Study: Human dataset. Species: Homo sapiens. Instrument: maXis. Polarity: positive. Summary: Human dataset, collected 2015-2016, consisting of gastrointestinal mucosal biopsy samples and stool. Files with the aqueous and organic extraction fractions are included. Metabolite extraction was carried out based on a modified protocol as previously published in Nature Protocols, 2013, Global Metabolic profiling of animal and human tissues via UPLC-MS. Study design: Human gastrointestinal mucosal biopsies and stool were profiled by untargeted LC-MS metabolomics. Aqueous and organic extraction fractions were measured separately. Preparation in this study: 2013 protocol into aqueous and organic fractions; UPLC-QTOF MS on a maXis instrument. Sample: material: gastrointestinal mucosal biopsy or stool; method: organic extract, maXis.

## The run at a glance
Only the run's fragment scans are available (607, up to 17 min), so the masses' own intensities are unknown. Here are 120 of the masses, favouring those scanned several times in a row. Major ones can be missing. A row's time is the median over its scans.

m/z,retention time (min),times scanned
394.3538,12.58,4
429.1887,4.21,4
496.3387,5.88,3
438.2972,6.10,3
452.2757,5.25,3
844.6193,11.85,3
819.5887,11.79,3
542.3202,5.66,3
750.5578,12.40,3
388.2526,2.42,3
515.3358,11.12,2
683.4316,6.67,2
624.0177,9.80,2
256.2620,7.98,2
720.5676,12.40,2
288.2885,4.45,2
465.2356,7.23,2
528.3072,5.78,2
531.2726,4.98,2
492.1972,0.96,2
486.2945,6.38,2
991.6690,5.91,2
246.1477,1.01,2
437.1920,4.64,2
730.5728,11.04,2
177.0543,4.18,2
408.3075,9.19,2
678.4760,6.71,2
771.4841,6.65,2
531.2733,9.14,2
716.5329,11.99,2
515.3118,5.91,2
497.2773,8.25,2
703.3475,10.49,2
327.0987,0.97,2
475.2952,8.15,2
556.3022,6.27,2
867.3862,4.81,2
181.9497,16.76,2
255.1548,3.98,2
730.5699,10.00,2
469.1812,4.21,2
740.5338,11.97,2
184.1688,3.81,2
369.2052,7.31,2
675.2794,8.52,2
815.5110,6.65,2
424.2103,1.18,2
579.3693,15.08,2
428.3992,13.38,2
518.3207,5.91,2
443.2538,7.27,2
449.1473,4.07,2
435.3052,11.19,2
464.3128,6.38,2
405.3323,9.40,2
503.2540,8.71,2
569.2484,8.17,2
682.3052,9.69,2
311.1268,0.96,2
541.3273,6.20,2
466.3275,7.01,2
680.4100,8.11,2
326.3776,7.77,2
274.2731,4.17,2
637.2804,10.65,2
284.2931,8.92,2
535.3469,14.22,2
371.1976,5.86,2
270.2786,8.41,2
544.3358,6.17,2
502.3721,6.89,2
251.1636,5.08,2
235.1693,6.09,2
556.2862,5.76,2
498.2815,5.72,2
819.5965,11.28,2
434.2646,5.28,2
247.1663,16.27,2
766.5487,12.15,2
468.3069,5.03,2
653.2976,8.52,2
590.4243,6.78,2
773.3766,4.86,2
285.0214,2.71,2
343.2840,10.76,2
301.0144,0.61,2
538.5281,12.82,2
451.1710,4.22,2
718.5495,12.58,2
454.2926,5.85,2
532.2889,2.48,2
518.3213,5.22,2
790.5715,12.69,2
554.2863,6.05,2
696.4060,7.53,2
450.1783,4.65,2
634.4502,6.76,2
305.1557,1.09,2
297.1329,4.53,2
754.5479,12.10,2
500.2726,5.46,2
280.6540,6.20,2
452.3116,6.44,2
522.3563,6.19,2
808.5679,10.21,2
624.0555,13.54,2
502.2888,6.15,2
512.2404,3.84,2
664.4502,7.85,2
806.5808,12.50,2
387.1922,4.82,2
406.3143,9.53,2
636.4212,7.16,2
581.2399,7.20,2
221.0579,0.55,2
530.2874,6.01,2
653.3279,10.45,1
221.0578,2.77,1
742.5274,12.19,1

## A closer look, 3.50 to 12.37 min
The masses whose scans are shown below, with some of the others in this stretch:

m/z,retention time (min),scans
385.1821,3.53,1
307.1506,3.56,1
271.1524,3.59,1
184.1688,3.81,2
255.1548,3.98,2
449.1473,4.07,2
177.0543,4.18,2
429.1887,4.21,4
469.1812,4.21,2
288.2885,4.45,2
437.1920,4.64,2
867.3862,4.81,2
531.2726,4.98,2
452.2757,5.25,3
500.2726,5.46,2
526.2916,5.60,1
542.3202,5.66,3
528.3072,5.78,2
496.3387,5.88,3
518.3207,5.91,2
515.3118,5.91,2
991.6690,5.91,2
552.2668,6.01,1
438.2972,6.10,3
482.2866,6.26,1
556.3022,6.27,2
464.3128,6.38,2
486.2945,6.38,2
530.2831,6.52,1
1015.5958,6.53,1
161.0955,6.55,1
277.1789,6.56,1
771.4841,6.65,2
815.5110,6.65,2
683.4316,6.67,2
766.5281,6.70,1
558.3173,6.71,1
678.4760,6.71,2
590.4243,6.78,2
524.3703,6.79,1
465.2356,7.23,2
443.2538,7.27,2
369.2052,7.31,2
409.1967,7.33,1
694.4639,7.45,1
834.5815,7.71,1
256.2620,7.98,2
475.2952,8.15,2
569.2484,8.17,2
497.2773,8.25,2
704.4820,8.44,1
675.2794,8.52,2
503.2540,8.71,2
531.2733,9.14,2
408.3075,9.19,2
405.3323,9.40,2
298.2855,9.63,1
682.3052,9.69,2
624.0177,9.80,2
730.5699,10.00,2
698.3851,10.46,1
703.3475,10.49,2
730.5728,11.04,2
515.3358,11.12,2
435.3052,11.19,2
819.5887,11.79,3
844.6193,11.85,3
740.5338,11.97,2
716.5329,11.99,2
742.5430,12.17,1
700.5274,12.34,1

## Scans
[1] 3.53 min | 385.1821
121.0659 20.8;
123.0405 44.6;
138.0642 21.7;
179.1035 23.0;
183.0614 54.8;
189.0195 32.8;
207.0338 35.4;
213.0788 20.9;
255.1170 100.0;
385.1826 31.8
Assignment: Tentative composition C19H29O8+. This scan alone may not settle the call. Some main peaks are unassigned, so the spectrum may be mixed.

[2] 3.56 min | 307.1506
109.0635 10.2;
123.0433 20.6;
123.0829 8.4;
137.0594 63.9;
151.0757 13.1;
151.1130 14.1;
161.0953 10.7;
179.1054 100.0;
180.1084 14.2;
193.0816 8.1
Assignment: Tentative composition C17H23O5+. This scan alone may not settle the call.
Peak assignments: 179.1054 C11H15O2+ loss of C6H8O3; 161.0953 C11H13O+ loss of C6H10O4; 151.0757 C9H11O2+ loss of C8H12O3; 137.0594 C8H9O2+ loss of C9H14O3; 123.0433 C7H7O2+ loss of C10H16O3; 109.0635 C7H9O+ loss of C10H14O4

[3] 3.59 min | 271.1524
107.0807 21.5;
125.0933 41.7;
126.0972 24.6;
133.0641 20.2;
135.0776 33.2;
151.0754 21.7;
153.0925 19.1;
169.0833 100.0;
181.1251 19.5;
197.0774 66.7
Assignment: Tentative composition C14H23O5+. This scan alone may not settle the call. Some main peaks are unassigned, so the spectrum may be mixed.

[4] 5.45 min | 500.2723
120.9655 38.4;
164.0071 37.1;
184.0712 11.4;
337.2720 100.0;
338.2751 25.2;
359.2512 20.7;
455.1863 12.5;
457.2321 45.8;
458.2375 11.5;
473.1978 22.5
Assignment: Composition C23H44NNaO7P+; not identified further. Likely class: Glycerophospholipids.
Peak assignments: 457.2321 C21H39NaO7P+ loss of C2H5N; 359.2512 C21H36NaO3+ loss of C2H8NO4P; 164.0071 C2H8NNaO4P+

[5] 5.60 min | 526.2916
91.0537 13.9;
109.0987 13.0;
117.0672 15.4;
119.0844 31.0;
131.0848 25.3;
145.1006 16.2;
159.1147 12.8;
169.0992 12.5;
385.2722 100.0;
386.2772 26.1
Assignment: Composition C27H45NO7P+; not identified further. Likely class: Glycerophospholipids.
Peak assignments: 385.2722 C25H37O3+ loss of C2H8NO4P; 159.1147 C12H15+; 145.1006 C11H13+; 131.0848 C10H11+; 119.0844 C9H11+; 91.0537 C7H7+

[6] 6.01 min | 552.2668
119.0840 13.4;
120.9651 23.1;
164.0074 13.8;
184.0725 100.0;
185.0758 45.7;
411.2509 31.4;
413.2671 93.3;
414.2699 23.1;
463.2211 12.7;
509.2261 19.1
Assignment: Composition C26H44NNaO8P+; not identified further. Likely class: Glycerophospholipids. This ion alone may not settle the call.
Peak assignments: 509.2261 C24H39NaO8P+ loss of C2H5N; 164.0074 C2H8NNaO4P+; 119.0840 C9H11+

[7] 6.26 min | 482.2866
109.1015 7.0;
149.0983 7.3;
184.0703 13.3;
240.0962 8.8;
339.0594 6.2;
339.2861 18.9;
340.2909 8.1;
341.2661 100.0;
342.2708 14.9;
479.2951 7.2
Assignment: Composition C22H45NO8P+; not identified further. This scan alone may not settle the call.
Peak assignments: 341.2661 C20H37O4+ loss of C2H8NO4P; 339.2861 C21H39O3+ loss of CH6NO5P; 109.1015 C8H13+

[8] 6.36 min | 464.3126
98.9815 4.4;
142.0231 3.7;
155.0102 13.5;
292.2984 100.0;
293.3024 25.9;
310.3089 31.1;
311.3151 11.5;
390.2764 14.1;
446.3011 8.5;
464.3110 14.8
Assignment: Level 3: C23H46NO6P | [M+H]+ | LPE O-18:2 or isomer.
Peak assignments: 464.3110 C23H47NO6P+ precursor; 446.3011 C23H45NO5P+ loss of H2O; 390.2764 C20H41NO4P+ loss of C3H6O2; 310.3089 C20H40NO+ loss of C3H7O5P; 292.2984 C20H38N+ loss of C3H9O6P; 155.0102 C3H8O5P+

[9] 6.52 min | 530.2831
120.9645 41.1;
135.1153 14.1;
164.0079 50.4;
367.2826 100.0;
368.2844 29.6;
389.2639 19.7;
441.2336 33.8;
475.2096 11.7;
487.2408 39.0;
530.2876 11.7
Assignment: Composition C24H46NNaO8P+; not identified further.
Peak assignments: 530.2876 C24H46NNaO8P+ precursor; 487.2408 C22H41NaO8P+ loss of C2H5N; 441.2336 C21H39NaO6P+ loss of C3H7NO2; 389.2639 C22H38NaO4+ loss of C2H8NO4P; 164.0079 C2H8NNaO4P+; 135.1153 C10H15+

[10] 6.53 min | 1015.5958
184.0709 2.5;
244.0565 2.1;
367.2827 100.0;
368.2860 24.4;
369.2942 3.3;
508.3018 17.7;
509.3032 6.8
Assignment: Composition C48H93N2O16P2+; not identified further.
Possible structures for C24H46NO8P [2M+H]+ (probability): CCCCCCCCC=CCCCCCCCC(=O)OCC(COP(=O)(O)OCCN)OC=O (in silico) (0.13); CCCCCCCCC=CCCCCCCCC(=O)OC(COC=O)COP(=O)(O)OCCN (in silico) (0.08); none of these (0.79)

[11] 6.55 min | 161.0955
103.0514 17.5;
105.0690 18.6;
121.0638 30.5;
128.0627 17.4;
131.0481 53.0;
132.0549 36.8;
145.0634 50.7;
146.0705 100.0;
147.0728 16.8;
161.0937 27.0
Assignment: Composition C11H13O+; not identified further.
Peak assignments: 161.0937 C11H13O+ precursor; 145.0634 C10H9O+ loss of CH4; 131.0481 C9H7O+ loss of C2H6; 121.0638 C8H9O+ loss of C3H4; 105.0690 C8H9+ loss of C3H4O

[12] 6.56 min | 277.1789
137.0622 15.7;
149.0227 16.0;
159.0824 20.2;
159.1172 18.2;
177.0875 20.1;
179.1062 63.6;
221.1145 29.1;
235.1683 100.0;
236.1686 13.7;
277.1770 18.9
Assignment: Composition C17H25O3+; not identified further.
Peak assignments: 277.1770 C17H25O3+ precursor; 235.1683 C15H23O2+ loss of C2H2O; 221.1145 C13H17O3+ loss of C4H8; 179.1062 C11H15O2+ loss of C6H10O; 159.1172 C12H15+ loss of C5H10O3; 149.0227 C8H5O3+ loss of C9H20

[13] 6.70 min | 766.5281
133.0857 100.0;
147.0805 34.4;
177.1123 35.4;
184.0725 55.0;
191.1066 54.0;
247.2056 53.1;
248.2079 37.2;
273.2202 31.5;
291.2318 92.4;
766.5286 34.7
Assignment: No confident formula. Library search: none.

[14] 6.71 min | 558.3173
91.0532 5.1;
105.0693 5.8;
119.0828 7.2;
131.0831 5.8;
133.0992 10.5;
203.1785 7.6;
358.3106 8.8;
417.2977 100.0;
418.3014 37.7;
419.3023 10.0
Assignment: Composition C28H49NO8P+; not identified further.
Peak assignments: 417.2977 C26H41O4+ loss of C2H8NO4P; 358.3106 C24H40NO+; 203.1785 C15H23+; 133.0992 C10H13+; 105.0693 C8H9+; 91.0532 C7H7+

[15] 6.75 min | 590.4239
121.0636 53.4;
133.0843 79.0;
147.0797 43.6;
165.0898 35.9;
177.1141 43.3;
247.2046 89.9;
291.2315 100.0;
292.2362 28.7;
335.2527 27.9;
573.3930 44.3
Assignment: Composition C31H60NO9+; not identified further.
Peak assignments: 573.3930 C31H57O9+ loss of NH3; 291.2315 C19H31O2+; 247.2046 C17H27O+; 165.0898 C10H13O2+; 147.0797 C10H11O+; 121.0636 C8H9O+

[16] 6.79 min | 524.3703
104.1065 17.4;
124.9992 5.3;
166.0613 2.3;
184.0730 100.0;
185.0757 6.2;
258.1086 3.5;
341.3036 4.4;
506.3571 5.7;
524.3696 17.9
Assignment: [M+H]+ of LPC 18:0, C26H54NO7P (rule-based lipid annotation).
Peak assignments: 524.3696 C26H55NO7P+ precursor; 506.3571 C26H53NO6P+ loss of H2O; 341.3036 C21H41O3+ loss of C5H14NO4P; 124.9992 C2H6O4P+; 104.1065 C5H14NO+

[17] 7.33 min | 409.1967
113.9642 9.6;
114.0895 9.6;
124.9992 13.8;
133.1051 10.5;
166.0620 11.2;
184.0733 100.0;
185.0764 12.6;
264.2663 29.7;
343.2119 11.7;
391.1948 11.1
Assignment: No confident formula. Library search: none.

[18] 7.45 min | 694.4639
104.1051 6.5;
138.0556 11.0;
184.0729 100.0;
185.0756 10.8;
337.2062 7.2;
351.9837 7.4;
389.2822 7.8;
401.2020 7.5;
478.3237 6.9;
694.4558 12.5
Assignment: Tentative composition C35H69NO10P+.
Possible structures for C35H69NO10P [M]+ (probability): CCCCCCCCCCCC(=O)OC1C(COP(=O)(O)OCC[N+](C)(C)C)OC(OC)C1OC(=O)CCCCCCCCCCC (0.15); none of these (0.85)
Peak assignments: 694.4558 C35H69NO10P+ precursor; 478.3237 C24H49NO6P+; 389.2822 C21H42O4P+; 138.0556 C7H8NO2+; 104.1051 C5H14NO+

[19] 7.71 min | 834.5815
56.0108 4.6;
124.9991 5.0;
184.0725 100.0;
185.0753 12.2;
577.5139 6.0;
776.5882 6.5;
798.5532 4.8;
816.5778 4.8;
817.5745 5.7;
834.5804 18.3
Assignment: Tentative composition C44H85NO11P+.
Peak assignments: 834.5804 C44H85NO11P+ precursor; 816.5778 C44H83NO10P+ loss of H2O; 577.5139 C37H69O4+; 124.9991 C2H6O4P+

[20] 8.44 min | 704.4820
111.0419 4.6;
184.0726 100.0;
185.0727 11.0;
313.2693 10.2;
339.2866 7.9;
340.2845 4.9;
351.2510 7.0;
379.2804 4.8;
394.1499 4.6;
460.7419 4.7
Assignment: Probably PS 31:0, C37H72NO10P, as [M+H-H2O]+.
Peak assignments: 379.2804 C23H39O4+; 351.2510 C21H35O4+; 340.2845 C20H38NO3+; 339.2866 C21H39O3+

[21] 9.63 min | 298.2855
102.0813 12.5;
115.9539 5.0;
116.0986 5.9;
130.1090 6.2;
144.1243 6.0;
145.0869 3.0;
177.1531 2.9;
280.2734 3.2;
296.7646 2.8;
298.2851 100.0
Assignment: Neutral losses: H2O to 280.2734. No confident formula. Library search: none.

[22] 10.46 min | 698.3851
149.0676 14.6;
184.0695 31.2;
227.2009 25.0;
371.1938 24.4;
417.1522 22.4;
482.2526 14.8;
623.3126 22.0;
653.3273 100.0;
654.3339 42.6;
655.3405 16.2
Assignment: Neutral losses: C2H7N to 653.3273. No confident formula. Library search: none.

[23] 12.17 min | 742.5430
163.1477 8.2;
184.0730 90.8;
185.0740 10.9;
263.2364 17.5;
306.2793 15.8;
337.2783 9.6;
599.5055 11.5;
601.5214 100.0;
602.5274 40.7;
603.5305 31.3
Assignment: Composition C41H77NO8P+; not identified further.
Peak assignments: 603.5305 C39H71O4+ loss of C2H6NO4P; 601.5214 C39H69O4+ loss of C2H8NO4P; 599.5055 C39H67O4+; 306.2793 C20H36NO+; 263.2364 C18H31O+; 163.1477 C12H19+

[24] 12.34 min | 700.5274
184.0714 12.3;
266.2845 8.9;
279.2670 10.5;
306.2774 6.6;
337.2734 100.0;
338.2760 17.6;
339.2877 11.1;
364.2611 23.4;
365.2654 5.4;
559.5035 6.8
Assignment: Composition C39H75NO7P+; not identified further. Likely class: Glycerophospholipids.
Peak assignments: 559.5035 C37H67O3+ loss of C2H8NO4P; 339.2877 C21H39O3+; 337.2734 C21H37O3+; 306.2774 C20H36NO+; 279.2670 C19H35O+; 266.2845 C18H36N+

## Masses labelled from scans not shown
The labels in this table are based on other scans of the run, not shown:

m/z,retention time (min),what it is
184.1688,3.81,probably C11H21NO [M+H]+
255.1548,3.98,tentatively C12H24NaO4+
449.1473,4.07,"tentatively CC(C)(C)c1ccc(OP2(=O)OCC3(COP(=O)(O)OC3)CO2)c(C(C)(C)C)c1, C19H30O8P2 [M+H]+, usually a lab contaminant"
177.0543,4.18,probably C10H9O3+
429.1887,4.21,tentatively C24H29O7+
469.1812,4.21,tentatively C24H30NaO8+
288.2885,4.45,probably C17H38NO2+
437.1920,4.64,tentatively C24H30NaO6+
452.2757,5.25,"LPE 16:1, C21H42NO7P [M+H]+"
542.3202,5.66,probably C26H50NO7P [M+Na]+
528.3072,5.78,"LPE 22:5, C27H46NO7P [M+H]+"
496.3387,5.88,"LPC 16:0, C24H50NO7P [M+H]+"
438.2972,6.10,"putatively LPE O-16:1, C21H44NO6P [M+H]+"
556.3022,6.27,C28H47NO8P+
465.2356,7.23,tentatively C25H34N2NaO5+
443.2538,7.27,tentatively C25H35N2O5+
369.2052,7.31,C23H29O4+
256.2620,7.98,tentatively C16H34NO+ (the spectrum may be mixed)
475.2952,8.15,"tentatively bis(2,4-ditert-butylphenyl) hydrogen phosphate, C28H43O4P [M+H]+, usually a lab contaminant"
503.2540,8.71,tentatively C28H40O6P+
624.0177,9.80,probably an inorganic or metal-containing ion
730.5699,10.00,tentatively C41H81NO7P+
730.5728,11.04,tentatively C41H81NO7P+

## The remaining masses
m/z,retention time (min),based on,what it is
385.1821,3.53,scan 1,tentatively C19H29O8+ (the spectrum may be mixed)
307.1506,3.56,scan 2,tentatively C17H23O5+
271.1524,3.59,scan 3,tentatively C14H23O5+ (the spectrum may be mixed)
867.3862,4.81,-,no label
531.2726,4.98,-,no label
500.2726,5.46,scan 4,C23H44NNaO7P+
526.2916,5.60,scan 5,C27H45NO7P+
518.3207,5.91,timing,probably [M+Na]+ of the molecule that gives 496.3387 (LPC 16:0)
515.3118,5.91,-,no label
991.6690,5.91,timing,probably [2M+H]+ of the molecule that gives 496.3387 (LPC 16:0)
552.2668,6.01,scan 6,probably C26H44NNaO8P+
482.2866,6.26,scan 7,probably C22H45NO8P+
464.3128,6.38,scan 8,"tentatively LPE O-18:2 or an isomer, C23H46NO6P [M+H]+"
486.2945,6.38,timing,probably [M+Na]+ of the molecule that gives 464.3128 (tentatively LPE O-18:2 or an isomer)
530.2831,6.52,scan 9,C24H46NNaO8P+
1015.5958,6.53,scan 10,C48H93N2O16P2+
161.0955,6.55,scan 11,C11H13O+
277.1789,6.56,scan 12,C17H25O3+
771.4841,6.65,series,"likely an ethoxylated polymer, in a series 44.026 Da apart in neutral mass"
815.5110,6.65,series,"likely an ethoxylated polymer, in a series 44.026 Da apart in neutral mass"
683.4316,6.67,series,"likely an ethoxylated polymer, in a series 44.026 Da apart in neutral mass"
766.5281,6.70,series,"likely an ethoxylated polymer, in a series 44.026 Da apart in neutral mass"
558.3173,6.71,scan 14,C28H49NO8P+
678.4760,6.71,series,"likely an ethoxylated polymer, in a series 44.026 Da apart in neutral mass"
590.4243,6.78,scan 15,"C31H60NO9+, in a PEG-type series, so probably a contaminant"
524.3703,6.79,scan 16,"LPC 18:0, C26H54NO7P [M+H]+"
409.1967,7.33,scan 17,no label
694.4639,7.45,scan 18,tentatively C35H69NO10P+
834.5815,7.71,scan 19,tentatively C44H85NO11P+
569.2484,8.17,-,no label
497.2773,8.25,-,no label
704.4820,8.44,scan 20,"likely PS 31:0, C37H72NO10P [M+H-H2O]+"
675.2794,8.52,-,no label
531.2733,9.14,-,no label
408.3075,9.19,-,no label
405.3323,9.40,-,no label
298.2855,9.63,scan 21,no label
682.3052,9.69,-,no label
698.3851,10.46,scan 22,no label
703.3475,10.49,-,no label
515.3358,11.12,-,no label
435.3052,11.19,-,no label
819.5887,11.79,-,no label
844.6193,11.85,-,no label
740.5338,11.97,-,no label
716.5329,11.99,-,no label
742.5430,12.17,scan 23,C41H77NO8P+
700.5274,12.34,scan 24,C39H75NO7P+

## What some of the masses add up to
- At 5.88 min, 3 masses probably come from one molecule, LPC 16:0 (C24H50NO7P): 496.3387 [M+H]+, 518.3207 [M+Na]+ and 991.6690 [2M+H]+.
- At 6.38 min, 2 masses probably come from one molecule, tentatively LPE O-18:2 or an isomer (C23H46NO6P): 464.3128 [M+H]+ and 486.2945 [M+Na]+.